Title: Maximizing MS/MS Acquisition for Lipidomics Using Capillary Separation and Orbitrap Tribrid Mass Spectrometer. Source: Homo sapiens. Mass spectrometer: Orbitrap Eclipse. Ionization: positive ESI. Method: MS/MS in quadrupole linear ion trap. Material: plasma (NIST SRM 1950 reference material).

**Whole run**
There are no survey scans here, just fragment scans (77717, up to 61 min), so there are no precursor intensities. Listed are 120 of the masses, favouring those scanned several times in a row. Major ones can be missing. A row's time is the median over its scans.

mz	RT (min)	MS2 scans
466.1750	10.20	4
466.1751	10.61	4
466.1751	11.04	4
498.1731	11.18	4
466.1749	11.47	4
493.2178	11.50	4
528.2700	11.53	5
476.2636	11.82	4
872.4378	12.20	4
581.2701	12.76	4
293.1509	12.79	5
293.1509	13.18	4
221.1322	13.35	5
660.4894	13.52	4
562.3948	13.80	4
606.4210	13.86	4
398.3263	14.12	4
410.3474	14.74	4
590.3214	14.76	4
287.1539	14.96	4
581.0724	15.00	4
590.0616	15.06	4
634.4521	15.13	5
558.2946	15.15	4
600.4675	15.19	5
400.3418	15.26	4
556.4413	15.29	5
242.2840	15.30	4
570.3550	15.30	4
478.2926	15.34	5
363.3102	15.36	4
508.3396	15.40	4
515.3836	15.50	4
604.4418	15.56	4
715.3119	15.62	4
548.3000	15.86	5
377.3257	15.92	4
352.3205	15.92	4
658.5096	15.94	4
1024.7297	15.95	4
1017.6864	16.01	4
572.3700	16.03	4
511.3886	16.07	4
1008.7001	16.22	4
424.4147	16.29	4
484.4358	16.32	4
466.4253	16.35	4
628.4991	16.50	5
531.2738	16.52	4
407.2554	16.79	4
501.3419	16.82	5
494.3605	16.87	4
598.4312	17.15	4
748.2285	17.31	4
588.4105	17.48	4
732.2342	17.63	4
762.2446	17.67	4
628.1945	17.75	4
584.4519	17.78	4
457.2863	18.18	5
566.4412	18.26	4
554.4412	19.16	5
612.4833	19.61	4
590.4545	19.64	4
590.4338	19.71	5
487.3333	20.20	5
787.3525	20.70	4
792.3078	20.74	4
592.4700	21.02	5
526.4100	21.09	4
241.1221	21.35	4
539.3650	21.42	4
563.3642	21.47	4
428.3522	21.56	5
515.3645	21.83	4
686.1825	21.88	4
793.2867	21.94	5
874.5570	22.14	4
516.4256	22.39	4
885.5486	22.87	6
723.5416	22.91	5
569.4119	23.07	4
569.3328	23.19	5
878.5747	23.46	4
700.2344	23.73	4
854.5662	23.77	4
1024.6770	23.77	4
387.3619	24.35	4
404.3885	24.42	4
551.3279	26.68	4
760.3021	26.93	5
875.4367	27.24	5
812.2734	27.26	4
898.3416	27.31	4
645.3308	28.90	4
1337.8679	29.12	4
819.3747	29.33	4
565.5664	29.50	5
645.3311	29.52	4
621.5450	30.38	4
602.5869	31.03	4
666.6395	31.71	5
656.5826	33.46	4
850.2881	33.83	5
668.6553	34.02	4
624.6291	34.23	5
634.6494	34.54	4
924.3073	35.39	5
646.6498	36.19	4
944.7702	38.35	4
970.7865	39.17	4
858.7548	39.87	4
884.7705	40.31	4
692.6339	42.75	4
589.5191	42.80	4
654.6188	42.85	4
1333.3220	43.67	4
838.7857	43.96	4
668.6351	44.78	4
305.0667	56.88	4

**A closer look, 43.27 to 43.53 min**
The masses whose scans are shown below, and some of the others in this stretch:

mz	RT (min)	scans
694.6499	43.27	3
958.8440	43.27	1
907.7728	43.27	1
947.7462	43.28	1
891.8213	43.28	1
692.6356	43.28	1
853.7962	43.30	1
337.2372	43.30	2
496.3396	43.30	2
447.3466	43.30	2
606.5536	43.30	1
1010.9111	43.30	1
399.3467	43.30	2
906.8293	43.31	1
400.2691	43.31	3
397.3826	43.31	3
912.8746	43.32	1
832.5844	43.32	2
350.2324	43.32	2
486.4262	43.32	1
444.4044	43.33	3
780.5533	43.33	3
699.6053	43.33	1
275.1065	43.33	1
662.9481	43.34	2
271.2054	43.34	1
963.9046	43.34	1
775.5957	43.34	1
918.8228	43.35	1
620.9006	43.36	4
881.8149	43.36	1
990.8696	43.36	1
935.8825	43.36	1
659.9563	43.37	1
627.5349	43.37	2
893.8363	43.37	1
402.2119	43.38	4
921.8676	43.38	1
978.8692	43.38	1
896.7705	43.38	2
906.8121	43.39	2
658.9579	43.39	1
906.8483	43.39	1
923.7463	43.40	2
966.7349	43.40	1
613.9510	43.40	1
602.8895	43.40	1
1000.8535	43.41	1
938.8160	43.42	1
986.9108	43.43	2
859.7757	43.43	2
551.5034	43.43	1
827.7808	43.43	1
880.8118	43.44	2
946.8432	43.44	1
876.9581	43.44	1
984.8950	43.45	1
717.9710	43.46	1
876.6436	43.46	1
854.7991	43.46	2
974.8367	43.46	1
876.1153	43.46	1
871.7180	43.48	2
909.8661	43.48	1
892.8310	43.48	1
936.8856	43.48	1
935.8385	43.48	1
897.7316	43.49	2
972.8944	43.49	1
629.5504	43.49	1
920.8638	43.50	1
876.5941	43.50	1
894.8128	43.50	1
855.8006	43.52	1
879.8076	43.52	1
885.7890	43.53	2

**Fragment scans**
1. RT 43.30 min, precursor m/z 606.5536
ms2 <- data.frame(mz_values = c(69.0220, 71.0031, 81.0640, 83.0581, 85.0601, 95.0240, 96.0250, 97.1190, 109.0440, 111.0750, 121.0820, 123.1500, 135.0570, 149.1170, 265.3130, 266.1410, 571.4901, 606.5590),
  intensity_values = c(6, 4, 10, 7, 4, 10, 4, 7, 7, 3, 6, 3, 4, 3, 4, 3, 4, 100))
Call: Unassigned.

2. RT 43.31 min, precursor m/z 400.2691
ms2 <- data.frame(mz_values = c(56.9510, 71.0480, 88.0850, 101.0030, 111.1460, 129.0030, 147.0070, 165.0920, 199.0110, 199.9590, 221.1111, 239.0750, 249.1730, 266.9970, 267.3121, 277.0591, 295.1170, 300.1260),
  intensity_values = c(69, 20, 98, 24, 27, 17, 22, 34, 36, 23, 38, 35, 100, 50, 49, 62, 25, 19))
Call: Tentative composition C21H38NO6+. Some main peaks are unassigned, so the spectrum may be mixed.

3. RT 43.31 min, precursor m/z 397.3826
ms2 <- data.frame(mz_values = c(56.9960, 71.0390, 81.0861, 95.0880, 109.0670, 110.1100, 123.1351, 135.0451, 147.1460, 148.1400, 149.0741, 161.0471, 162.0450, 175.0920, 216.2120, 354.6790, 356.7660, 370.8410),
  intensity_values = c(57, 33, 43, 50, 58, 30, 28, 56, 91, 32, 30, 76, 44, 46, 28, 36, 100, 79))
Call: Not annotated.

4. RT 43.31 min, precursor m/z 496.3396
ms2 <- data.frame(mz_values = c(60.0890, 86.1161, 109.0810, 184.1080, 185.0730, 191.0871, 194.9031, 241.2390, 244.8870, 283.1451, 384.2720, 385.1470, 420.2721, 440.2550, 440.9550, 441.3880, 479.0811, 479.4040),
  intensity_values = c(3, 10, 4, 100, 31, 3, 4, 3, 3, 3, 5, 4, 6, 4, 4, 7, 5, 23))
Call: Tentative composition C24H51NO7P+. Estimated probability 0.69.

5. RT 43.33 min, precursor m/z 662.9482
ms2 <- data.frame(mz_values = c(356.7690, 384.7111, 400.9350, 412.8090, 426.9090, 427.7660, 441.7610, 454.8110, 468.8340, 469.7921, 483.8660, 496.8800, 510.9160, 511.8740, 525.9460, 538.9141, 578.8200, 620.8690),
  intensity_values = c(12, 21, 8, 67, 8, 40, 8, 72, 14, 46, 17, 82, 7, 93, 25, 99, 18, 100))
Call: Reads as inorganic or metal-containing ion. Estimated probability 0.65.

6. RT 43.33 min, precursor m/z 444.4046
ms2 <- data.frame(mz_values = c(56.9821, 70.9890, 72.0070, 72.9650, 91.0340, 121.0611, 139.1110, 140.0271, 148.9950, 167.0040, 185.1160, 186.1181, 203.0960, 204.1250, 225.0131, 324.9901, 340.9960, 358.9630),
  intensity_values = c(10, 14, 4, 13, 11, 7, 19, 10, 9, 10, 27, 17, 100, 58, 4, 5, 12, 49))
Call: Tentative composition C26H54NO4+.

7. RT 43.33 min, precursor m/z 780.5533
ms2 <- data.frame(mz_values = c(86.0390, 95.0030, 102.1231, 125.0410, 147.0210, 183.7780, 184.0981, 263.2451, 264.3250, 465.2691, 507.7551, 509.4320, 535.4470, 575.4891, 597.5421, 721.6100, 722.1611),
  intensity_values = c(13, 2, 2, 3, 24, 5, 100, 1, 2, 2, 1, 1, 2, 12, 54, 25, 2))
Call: Likely the lipid PC 34:2 (C42H80NO8P, [M+Na]+). Another ion of the same compound would help confirm this. Estimated probability 0.80.
Assigned peaks:
597.5421 = C37H73O5+ (C5H7NNaO3P lost)

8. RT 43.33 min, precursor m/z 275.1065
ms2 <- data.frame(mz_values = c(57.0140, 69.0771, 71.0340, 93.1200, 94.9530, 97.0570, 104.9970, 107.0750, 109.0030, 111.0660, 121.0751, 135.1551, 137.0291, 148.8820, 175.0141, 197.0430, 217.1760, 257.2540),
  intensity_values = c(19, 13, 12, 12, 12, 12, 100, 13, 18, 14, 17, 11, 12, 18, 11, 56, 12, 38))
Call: Not annotated.

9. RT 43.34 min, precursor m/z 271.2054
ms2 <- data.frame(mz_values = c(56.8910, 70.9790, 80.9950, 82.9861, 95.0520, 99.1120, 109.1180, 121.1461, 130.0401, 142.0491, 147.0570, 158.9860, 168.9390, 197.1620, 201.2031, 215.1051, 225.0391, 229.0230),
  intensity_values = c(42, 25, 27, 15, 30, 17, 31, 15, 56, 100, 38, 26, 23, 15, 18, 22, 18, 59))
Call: No annotation.

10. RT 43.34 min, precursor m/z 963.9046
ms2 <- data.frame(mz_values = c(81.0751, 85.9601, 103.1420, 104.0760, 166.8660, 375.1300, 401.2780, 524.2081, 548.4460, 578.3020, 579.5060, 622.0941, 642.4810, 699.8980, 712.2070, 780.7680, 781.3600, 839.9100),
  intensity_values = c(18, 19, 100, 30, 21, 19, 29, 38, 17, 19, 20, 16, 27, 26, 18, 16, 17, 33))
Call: Tentative composition C60H119N2O6+. Another ion of the same compound would help confirm this. Some main peaks are unassigned, so the spectrum may be mixed.

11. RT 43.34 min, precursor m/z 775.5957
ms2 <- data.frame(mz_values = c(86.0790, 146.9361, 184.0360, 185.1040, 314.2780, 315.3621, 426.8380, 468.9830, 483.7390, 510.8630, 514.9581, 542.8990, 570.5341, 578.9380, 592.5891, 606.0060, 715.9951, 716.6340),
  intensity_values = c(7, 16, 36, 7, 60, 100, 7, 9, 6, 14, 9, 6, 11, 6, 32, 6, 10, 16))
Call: Tentative composition C42H84N2O8P+. Some main peaks are unassigned, so the spectrum may be mixed.

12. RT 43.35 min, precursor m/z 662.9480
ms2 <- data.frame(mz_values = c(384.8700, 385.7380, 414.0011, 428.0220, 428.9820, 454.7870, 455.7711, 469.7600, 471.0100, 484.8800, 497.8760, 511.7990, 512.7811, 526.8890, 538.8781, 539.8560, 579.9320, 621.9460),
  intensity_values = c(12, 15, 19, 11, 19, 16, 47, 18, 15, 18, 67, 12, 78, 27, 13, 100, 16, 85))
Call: Reads as inorganic or metal-containing ion. Estimated probability 0.65.

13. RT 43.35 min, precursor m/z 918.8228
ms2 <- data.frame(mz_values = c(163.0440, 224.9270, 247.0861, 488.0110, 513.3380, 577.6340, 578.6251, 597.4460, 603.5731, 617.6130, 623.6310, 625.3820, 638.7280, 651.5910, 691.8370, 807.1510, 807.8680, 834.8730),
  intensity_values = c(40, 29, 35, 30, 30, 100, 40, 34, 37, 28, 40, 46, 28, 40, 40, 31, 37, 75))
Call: Unknown.

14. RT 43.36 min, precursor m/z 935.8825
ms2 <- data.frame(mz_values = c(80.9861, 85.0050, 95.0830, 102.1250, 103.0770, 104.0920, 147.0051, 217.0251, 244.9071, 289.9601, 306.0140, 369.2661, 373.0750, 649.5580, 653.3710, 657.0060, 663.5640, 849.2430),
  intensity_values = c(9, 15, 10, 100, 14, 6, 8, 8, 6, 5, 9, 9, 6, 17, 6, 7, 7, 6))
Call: Tentative composition C59H116NO6+. The selected precursor is its M+1 isotope peak.

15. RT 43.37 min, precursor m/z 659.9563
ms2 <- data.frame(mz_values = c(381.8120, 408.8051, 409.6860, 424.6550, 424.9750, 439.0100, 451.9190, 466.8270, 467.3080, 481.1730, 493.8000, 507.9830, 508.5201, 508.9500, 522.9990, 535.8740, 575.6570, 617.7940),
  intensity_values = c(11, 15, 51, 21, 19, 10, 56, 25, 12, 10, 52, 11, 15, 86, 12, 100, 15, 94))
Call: Reads as inorganic or metal-containing ion. Estimated probability 0.65.

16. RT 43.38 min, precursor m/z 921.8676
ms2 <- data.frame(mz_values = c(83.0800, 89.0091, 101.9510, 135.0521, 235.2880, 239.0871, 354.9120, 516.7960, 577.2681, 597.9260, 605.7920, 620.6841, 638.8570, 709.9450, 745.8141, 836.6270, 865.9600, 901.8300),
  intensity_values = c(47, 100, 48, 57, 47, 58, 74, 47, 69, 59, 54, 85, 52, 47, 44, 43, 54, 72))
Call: Tentative composition C58H114NO6+. The selected precursor is its M+1 isotope peak.

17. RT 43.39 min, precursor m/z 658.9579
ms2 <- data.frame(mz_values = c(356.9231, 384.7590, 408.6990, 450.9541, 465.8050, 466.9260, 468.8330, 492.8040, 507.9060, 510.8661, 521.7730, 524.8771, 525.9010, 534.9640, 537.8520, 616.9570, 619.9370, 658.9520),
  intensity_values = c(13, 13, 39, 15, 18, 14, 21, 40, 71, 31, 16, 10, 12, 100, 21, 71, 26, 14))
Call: Reads as inorganic or metal-containing ion. Estimated probability 0.65.

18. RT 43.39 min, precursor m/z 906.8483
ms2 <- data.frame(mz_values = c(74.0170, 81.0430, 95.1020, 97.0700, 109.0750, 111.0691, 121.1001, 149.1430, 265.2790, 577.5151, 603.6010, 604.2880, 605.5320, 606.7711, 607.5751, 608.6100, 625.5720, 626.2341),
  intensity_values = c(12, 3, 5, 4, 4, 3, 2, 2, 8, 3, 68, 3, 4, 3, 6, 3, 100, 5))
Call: Ion formula C57H112NO6+; adduct and structure open.

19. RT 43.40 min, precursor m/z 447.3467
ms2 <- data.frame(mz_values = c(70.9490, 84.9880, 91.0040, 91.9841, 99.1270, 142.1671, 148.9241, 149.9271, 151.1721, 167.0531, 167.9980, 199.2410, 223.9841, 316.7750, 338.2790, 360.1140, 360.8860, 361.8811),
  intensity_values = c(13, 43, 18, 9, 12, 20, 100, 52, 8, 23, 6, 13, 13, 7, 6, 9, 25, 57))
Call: Tentative composition C28H47O4+. Some main peaks are unassigned, so the spectrum may be mixed.

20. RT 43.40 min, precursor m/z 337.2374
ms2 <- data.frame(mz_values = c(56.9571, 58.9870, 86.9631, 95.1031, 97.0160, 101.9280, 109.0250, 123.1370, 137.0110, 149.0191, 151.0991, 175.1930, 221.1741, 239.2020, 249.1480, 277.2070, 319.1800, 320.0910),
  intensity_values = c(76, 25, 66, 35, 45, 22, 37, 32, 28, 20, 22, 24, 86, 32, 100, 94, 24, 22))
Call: Ion formula C20H33O4+; adduct and structure open. Some main peaks are unassigned, so the spectrum may be mixed.

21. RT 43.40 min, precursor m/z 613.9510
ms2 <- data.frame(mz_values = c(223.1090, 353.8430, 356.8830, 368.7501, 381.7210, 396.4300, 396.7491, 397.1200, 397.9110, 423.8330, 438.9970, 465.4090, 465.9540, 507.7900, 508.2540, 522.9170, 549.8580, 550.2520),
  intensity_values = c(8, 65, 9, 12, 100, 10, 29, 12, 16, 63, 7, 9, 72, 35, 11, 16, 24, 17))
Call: Reads as inorganic or metal-containing ion. Estimated probability 0.65.

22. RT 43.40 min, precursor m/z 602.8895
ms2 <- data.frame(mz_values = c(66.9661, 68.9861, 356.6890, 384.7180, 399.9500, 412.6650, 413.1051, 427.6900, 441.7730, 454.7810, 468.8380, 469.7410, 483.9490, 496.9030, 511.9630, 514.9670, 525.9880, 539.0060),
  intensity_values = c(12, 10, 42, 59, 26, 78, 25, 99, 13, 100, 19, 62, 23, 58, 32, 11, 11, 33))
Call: Reads as inorganic or metal-containing ion. Estimated probability 0.65.

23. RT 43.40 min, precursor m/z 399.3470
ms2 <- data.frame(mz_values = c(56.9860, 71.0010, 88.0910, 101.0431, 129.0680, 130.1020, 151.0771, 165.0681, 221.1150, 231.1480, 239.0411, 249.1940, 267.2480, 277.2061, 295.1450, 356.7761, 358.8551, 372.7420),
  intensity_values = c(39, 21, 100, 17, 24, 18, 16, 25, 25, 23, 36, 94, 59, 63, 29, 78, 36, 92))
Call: Tentative composition C24H47O4+. Some main peaks are unassigned, so the spectrum may be mixed.

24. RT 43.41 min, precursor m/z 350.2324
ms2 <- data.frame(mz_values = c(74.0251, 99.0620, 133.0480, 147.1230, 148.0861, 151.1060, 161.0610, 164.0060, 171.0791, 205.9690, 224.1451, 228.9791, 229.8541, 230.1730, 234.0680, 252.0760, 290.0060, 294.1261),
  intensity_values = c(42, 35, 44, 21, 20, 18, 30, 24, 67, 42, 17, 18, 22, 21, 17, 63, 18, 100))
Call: Tentative composition C20H32NO4+. Some main peaks are unassigned, so the spectrum may be mixed.

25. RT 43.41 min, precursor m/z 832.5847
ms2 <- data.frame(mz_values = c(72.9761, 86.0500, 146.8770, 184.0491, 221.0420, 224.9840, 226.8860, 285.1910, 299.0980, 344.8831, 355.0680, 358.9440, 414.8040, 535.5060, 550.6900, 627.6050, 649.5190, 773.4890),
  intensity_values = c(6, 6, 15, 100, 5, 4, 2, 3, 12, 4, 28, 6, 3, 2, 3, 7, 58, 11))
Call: Tentative composition C48H83NO8P+. This scan alone may not settle the call. Estimated probability 0.81.
Assigned peaks:
649.5190 = C43H69O4+ (C5H14NO4P lost)
627.6050 = C43H79O2+
221.0420 = C4H14O8P+

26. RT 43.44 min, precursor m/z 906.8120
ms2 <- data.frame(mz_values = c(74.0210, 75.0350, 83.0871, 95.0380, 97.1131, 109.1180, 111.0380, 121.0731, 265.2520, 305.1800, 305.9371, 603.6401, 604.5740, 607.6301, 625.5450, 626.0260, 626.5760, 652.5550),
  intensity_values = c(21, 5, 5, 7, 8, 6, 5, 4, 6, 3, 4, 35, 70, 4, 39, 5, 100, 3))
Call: Tentative composition C56H108NO7+. Another ion of the same compound would help confirm this.

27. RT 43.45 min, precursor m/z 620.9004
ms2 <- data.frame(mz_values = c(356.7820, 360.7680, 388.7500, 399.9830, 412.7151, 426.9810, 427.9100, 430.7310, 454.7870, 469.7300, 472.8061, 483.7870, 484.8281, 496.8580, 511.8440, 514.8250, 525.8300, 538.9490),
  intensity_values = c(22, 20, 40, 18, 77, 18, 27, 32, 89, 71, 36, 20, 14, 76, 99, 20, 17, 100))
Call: Reads as inorganic or metal-containing ion. Estimated probability 0.65.

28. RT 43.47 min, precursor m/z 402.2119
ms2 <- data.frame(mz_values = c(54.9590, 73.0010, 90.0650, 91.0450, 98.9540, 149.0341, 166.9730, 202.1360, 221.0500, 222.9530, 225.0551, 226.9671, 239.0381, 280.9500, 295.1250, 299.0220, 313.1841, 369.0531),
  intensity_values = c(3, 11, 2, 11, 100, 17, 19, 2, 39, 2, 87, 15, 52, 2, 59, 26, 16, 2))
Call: Reads as siloxane background ion. This scan alone may not settle the call. Estimated probability 0.93.

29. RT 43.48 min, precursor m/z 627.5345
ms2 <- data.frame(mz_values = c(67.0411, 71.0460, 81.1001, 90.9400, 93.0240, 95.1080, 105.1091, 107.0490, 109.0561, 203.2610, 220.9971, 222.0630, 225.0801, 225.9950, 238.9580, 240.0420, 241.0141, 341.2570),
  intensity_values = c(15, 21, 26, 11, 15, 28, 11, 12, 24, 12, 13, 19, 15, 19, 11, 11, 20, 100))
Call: Not annotated.

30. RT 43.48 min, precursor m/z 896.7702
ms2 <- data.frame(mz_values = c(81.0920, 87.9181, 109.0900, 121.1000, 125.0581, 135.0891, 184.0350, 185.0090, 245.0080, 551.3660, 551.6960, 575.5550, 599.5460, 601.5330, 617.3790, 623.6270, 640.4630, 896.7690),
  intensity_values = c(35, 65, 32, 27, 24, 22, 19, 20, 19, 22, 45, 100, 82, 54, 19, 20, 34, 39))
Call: Ion formula C57H102NO6+; adduct and structure open.

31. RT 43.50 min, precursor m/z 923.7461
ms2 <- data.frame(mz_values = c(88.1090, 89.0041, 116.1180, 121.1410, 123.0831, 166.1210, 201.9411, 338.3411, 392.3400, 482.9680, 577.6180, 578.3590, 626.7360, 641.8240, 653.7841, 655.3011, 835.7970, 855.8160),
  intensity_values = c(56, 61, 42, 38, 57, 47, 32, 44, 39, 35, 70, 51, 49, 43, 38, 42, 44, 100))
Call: Tentative composition C57H104KO6+. Another ion of the same compound would help confirm this. Some main peaks are unassigned, so the spectrum may be mixed.

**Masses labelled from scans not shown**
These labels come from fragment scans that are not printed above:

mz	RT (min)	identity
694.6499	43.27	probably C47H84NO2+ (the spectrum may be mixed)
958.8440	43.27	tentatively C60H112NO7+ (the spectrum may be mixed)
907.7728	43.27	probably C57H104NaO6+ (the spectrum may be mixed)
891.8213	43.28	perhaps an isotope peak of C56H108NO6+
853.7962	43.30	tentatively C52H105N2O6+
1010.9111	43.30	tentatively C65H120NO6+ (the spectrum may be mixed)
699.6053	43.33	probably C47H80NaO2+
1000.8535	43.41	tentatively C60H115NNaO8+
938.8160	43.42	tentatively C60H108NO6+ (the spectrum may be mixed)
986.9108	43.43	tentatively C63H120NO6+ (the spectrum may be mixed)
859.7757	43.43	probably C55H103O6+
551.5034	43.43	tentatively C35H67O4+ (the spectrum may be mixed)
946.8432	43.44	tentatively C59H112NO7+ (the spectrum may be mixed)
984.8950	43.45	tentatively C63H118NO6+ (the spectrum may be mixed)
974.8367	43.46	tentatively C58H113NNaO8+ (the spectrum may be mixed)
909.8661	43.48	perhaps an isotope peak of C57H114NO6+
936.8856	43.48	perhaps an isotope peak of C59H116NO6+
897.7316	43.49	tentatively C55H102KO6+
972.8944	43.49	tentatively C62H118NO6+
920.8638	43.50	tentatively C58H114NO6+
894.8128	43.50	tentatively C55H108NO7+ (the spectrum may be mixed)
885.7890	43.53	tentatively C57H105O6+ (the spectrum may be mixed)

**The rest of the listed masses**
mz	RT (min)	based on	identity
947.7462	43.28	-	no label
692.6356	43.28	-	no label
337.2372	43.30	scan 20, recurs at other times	probably C20H33O4+ (the spectrum may be mixed) (perhaps background, or a peak's tail)
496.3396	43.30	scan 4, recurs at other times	tentatively C24H51NO7P+ (perhaps background, or a peak's tail)
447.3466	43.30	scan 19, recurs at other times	tentatively C28H47O4+ (the spectrum may be mixed) (perhaps background, or a peak's tail)
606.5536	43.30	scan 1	no label
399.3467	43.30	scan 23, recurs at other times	tentatively C24H47O4+ (the spectrum may be mixed) (perhaps background, or a peak's tail)
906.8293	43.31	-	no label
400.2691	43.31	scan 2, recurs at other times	tentatively C21H38NO6+ (the spectrum may be mixed) (perhaps background, or a peak's tail)
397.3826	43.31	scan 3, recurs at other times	no label (perhaps background, or a peak's tail)
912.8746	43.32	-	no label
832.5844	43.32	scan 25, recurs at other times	tentatively C48H83NO8P+ (perhaps background, or a peak's tail)
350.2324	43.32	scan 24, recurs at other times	tentatively C20H32NO4+ (the spectrum may be mixed) (perhaps background, or a peak's tail)
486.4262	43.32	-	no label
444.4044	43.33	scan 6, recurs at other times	tentatively C26H54NO4+ (perhaps background, or a peak's tail)
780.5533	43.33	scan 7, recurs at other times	likely PC 34:2, C42H80NO8P [M+Na]+ (perhaps background, or a peak's tail)
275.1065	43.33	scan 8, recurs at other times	no label (perhaps background, or a peak's tail)
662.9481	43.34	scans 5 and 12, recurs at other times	probably an inorganic or metal-containing ion (perhaps background, or a peak's tail)
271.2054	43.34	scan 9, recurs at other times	no label (perhaps background, or a peak's tail)
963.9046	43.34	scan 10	tentatively C60H119N2O6+ (the spectrum may be mixed)
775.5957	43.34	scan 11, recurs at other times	tentatively C42H84N2O8P+ (the spectrum may be mixed) (perhaps background, or a peak's tail)
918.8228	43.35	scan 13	no label
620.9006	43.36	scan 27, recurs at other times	probably an inorganic or metal-containing ion (perhaps background, or a peak's tail)
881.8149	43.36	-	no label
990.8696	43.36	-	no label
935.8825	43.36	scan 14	perhaps an isotope peak of C59H116NO6+
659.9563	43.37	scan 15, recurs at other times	probably an inorganic or metal-containing ion (perhaps background, or a peak's tail)
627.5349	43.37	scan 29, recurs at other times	no label (perhaps background, or a peak's tail)
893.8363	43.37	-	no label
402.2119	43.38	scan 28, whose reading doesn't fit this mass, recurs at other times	no label (perhaps background, or a peak's tail)
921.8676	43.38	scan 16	perhaps an isotope peak of C58H114NO6+
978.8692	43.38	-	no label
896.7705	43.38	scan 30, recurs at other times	probably C57H102NO6+ (perhaps background, or a peak's tail)
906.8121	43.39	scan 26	tentatively C56H108NO7+
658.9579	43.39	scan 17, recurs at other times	probably an inorganic or metal-containing ion (perhaps background, or a peak's tail)
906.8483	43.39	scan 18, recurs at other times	probably C57H112NO6+ (perhaps background, or a peak's tail)
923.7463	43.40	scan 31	tentatively C57H104KO6+ (the spectrum may be mixed)
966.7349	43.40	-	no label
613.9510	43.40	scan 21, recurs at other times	probably an inorganic or metal-containing ion (perhaps background, or a peak's tail)
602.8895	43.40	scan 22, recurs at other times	probably an inorganic or metal-containing ion (perhaps background, or a peak's tail)
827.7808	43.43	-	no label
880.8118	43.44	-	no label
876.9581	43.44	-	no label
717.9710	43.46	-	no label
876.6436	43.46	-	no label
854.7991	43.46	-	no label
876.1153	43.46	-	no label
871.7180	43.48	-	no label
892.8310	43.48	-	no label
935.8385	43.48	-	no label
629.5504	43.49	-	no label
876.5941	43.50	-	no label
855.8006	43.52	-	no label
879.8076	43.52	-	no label